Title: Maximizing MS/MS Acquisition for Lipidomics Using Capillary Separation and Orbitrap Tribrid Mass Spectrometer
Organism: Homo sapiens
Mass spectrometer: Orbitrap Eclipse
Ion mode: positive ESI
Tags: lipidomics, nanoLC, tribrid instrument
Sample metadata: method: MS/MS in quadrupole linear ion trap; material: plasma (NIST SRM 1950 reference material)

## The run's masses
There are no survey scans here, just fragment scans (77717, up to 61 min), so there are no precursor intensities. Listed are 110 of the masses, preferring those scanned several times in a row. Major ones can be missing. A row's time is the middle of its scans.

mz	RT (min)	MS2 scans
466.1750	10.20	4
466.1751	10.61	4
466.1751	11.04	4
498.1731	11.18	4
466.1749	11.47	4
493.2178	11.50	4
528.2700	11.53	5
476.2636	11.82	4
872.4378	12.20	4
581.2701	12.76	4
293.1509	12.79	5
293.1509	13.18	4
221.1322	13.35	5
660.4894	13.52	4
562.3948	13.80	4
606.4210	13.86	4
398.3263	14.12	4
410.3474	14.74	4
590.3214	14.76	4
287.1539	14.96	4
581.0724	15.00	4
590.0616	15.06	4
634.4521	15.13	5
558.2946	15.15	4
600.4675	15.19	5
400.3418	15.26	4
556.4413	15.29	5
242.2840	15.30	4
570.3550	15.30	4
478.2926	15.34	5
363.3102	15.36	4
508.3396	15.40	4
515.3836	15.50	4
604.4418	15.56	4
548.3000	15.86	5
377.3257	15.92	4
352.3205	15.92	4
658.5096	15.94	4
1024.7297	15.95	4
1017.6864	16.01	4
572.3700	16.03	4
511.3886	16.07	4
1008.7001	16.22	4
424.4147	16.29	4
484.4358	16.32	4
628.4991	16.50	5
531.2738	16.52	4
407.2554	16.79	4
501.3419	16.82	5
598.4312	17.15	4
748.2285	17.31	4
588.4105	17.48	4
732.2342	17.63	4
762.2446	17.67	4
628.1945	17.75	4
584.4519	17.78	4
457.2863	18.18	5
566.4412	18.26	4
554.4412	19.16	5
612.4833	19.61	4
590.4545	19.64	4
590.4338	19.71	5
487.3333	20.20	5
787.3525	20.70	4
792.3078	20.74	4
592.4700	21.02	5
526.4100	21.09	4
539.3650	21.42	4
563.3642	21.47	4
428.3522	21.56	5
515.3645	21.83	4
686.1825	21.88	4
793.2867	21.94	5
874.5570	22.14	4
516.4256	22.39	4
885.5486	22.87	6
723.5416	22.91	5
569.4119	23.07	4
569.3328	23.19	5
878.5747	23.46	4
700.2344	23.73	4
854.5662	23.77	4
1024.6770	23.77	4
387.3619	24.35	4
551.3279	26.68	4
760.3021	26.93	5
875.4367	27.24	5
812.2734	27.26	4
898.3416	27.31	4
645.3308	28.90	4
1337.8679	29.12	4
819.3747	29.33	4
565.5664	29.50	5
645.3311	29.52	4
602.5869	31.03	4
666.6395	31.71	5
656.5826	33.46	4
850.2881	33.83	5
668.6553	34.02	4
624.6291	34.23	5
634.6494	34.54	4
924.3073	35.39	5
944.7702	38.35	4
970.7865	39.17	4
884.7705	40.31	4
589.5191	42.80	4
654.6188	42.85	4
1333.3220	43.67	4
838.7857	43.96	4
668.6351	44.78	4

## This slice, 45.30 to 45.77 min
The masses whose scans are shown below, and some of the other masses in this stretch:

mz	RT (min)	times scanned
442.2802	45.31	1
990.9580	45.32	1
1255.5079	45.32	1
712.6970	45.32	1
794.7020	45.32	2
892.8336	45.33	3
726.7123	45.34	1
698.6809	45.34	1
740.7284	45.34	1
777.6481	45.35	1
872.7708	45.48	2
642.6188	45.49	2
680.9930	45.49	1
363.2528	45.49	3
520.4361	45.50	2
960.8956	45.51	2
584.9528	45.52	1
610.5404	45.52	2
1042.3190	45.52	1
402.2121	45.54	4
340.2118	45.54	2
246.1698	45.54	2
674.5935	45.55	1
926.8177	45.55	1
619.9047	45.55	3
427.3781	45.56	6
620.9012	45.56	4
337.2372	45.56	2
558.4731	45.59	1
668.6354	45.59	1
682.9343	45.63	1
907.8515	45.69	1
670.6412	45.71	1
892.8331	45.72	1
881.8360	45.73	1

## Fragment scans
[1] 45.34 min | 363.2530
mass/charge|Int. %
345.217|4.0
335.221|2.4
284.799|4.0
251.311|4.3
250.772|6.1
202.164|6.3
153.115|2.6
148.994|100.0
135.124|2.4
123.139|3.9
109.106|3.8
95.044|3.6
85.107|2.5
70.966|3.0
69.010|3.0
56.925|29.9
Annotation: Tentative composition C22H35O4+. Much of the strong signal is not assigned to this ion.

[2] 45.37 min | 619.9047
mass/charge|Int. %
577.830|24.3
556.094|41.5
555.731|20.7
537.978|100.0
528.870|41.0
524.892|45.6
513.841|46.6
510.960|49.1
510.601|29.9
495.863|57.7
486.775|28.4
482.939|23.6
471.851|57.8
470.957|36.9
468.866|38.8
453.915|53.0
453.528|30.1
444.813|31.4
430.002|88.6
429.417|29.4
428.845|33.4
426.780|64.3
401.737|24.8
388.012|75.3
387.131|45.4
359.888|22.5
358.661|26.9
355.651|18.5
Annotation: Likely inorganic or metal-containing ion.

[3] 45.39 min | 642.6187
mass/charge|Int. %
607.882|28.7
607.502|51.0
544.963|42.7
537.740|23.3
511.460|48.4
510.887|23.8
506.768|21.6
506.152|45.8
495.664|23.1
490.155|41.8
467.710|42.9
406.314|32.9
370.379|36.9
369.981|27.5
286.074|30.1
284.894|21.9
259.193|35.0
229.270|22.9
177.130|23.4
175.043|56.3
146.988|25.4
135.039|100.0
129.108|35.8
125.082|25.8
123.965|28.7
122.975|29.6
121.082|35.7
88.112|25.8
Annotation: No annotation.

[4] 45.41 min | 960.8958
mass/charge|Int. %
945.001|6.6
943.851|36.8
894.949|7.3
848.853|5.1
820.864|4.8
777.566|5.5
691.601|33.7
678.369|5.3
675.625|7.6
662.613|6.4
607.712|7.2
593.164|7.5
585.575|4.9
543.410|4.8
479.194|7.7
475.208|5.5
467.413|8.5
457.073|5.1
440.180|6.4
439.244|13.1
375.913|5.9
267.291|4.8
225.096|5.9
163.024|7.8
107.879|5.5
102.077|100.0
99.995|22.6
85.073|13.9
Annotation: Tentative composition C61H118NO6+.

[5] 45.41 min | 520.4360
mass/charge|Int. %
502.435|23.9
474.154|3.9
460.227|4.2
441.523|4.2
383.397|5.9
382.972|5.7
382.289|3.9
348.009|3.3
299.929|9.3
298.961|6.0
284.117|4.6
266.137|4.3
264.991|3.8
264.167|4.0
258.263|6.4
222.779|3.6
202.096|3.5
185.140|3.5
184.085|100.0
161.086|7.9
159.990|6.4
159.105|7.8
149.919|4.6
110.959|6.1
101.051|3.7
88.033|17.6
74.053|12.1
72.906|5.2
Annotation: Tentative composition C32H58NO4+. This scan alone may not settle the call. Much of the strong signal is not assigned to this ion.

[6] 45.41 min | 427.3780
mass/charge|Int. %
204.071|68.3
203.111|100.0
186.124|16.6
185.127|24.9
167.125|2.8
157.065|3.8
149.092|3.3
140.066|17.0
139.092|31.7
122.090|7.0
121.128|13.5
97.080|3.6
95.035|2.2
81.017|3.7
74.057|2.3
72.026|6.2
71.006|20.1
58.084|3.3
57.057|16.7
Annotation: Ion formula C26H51O4+; adduct and structure open. This scan alone may not settle the call. Much of the strong signal is not assigned to this ion.

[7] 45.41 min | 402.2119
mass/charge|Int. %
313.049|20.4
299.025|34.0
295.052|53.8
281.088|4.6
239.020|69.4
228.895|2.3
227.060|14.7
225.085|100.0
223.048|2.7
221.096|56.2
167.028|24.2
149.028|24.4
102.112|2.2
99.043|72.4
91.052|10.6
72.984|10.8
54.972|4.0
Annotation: Likely siloxane background ion. This scan alone may not settle the call.

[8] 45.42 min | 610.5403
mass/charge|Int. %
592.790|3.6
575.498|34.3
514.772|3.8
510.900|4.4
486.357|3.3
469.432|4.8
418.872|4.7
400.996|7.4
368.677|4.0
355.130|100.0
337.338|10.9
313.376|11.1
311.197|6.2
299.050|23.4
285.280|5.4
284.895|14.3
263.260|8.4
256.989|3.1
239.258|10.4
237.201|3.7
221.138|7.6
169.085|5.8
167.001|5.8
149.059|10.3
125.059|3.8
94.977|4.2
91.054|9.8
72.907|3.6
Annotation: Tentative composition C37H72NO5+.

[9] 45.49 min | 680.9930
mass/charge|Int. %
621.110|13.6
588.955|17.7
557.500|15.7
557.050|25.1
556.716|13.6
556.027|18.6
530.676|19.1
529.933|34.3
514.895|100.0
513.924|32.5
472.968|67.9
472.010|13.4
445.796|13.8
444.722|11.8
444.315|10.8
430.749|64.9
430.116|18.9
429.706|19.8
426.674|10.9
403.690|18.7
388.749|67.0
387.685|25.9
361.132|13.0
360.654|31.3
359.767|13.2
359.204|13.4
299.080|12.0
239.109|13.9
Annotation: Likely inorganic or metal-containing ion.

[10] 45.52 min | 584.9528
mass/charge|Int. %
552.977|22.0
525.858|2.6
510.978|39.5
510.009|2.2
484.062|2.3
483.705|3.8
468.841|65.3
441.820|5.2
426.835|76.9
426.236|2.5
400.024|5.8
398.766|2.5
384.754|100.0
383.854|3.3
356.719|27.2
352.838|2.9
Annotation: Likely inorganic or metal-containing ion.

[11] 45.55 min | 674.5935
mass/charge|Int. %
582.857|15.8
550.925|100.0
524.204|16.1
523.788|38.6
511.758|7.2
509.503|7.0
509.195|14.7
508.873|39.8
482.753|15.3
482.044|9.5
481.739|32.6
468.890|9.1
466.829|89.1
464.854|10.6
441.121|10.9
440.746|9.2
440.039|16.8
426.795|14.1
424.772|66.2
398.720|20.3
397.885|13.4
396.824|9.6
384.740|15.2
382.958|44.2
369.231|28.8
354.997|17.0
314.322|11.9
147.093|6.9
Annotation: Likely inorganic or metal-containing ion.

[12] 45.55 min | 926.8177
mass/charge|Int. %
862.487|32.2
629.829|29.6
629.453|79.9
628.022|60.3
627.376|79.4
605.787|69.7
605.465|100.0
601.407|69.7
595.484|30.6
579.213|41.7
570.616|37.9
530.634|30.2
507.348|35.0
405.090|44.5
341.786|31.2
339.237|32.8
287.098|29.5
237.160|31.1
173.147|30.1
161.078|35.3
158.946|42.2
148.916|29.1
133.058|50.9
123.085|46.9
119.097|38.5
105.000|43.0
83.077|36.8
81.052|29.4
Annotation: Ion formula C59H108NO6+; adduct and structure open. Much of the strong signal is not assigned to this ion.

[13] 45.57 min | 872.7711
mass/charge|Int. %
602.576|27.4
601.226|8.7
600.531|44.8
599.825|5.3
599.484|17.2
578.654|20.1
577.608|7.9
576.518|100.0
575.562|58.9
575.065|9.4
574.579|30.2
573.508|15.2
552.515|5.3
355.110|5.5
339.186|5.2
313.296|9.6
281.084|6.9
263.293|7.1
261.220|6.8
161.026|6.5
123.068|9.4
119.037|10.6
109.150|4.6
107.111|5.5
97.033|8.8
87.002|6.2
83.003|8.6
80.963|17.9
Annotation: Ion formula C55H102NO6+; adduct and structure open. Likely class: Glycerolipids.
Annotated peaks: 261.220 C18H29O+ | 573.508 C34H69O6+ | 576.518 C33H70NO6+

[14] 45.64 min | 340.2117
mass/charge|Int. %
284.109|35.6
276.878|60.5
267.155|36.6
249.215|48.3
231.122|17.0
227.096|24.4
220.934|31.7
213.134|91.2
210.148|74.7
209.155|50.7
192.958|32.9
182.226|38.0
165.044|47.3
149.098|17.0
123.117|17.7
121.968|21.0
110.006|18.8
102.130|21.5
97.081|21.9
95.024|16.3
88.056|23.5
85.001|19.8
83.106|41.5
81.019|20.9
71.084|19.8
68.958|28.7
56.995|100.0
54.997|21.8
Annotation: No confident match or formula.

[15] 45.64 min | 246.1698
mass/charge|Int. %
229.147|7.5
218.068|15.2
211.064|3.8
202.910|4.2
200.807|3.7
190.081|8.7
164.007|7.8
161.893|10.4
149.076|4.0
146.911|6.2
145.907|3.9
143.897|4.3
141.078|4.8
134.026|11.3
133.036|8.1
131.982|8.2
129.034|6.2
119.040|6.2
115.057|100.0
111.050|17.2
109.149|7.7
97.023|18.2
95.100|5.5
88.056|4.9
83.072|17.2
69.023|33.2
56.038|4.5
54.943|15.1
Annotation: Tentative composition C12H24NO4+. This scan alone may not settle the call. Much of the strong signal is not assigned to this ion.

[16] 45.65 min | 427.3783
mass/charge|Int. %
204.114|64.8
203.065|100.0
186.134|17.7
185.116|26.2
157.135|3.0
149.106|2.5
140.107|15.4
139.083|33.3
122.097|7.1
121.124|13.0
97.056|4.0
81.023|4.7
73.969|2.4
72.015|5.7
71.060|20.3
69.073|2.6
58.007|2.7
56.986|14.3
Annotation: Ion formula C26H51O4+; adduct and structure open. This scan alone may not settle the call. Much of the strong signal is not assigned to this ion.

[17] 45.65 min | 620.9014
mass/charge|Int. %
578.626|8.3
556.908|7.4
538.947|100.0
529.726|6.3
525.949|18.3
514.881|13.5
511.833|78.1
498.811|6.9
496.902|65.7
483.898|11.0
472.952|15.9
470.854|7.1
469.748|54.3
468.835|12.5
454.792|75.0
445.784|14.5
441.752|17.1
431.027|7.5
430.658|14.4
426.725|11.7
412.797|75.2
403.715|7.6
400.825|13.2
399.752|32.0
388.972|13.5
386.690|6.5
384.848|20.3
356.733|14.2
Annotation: Likely inorganic or metal-containing ion.

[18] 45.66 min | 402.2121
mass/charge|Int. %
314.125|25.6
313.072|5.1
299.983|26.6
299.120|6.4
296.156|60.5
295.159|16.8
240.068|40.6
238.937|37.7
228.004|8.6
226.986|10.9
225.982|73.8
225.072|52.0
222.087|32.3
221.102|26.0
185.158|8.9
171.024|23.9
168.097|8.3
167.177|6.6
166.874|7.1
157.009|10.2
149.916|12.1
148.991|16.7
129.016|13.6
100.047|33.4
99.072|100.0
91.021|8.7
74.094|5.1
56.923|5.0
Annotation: Likely siloxane background ion. This scan alone may not settle the call.

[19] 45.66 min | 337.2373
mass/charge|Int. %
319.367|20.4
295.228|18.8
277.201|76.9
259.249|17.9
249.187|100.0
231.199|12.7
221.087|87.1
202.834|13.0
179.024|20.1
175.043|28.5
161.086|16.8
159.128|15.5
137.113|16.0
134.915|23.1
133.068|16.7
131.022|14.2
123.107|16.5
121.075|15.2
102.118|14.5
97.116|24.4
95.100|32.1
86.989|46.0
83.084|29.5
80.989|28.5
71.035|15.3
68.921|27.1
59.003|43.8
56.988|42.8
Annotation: Tentative composition C20H33O4+. Much of the strong signal is not assigned to this ion.

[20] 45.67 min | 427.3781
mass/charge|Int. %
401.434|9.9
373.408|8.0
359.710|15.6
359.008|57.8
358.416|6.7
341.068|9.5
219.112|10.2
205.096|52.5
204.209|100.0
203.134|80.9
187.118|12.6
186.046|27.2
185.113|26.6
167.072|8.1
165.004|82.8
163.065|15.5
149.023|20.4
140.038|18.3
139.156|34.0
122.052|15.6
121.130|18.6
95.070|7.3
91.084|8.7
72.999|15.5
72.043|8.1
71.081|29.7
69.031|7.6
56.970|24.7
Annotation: Ion formula C26H51O4+; adduct and structure open. This scan alone may not settle the call. Much of the strong signal is not assigned to this ion.

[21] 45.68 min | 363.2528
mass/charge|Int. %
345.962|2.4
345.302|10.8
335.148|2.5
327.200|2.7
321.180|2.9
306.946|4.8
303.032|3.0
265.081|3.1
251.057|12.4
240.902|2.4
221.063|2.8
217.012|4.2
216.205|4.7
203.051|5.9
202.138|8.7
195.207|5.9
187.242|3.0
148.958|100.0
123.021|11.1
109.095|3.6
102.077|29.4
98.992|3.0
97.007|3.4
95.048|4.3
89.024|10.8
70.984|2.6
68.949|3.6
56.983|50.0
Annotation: Tentative composition C22H35O4+. Much of the strong signal is not assigned to this ion.

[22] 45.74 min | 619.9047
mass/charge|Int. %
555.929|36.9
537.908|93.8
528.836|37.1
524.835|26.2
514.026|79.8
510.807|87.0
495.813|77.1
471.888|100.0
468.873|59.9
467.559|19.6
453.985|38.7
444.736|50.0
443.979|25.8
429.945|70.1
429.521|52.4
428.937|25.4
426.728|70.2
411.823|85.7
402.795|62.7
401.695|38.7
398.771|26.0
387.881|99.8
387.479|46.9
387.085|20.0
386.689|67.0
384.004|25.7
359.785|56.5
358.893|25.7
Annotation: Likely inorganic or metal-containing ion.

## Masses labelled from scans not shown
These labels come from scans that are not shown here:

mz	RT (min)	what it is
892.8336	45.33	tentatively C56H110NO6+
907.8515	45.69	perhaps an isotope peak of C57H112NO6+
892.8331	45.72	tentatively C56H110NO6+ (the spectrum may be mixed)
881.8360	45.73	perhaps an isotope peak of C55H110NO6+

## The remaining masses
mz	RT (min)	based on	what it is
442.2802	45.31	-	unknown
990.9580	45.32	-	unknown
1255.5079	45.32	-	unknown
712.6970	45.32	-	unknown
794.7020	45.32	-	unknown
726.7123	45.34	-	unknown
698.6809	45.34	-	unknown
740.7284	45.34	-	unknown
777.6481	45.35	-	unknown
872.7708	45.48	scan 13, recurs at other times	C55H102NO6+ (perhaps background, or a peak's tail)
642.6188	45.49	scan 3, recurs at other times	unknown (perhaps background, or a peak's tail)
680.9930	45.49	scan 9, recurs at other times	probably an inorganic or metal-containing ion (perhaps background, or a peak's tail)
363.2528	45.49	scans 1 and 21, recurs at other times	tentatively C22H35O4+ (the spectrum may be mixed) (perhaps background, or a peak's tail)
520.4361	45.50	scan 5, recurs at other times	tentatively C32H58NO4+ (the spectrum may be mixed) (perhaps background, or a peak's tail)
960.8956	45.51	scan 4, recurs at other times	tentatively C61H118NO6+ (perhaps background, or a peak's tail)
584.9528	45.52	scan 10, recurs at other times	probably an inorganic or metal-containing ion (perhaps background, or a peak's tail)
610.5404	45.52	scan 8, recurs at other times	tentatively C37H72NO5+ (perhaps background, or a peak's tail)
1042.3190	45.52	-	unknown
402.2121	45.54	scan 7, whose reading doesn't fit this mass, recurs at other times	unknown (perhaps background, or a peak's tail)
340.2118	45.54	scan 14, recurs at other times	unknown (perhaps background, or a peak's tail)
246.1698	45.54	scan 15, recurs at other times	tentatively C12H24NO4+ (the spectrum may be mixed) (perhaps background, or a peak's tail)
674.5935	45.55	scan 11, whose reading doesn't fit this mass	unknown
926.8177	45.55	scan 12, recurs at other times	probably C59H108NO6+ (the spectrum may be mixed) (perhaps background, or a peak's tail)
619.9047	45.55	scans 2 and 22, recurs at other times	probably an inorganic or metal-containing ion (perhaps background, or a peak's tail)
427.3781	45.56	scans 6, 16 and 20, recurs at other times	probably C26H51O4+ (the spectrum may be mixed) (perhaps background, or a peak's tail)
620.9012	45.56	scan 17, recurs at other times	probably an inorganic or metal-containing ion (perhaps background, or a peak's tail)
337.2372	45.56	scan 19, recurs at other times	tentatively C20H33O4+ (the spectrum may be mixed) (perhaps background, or a peak's tail)
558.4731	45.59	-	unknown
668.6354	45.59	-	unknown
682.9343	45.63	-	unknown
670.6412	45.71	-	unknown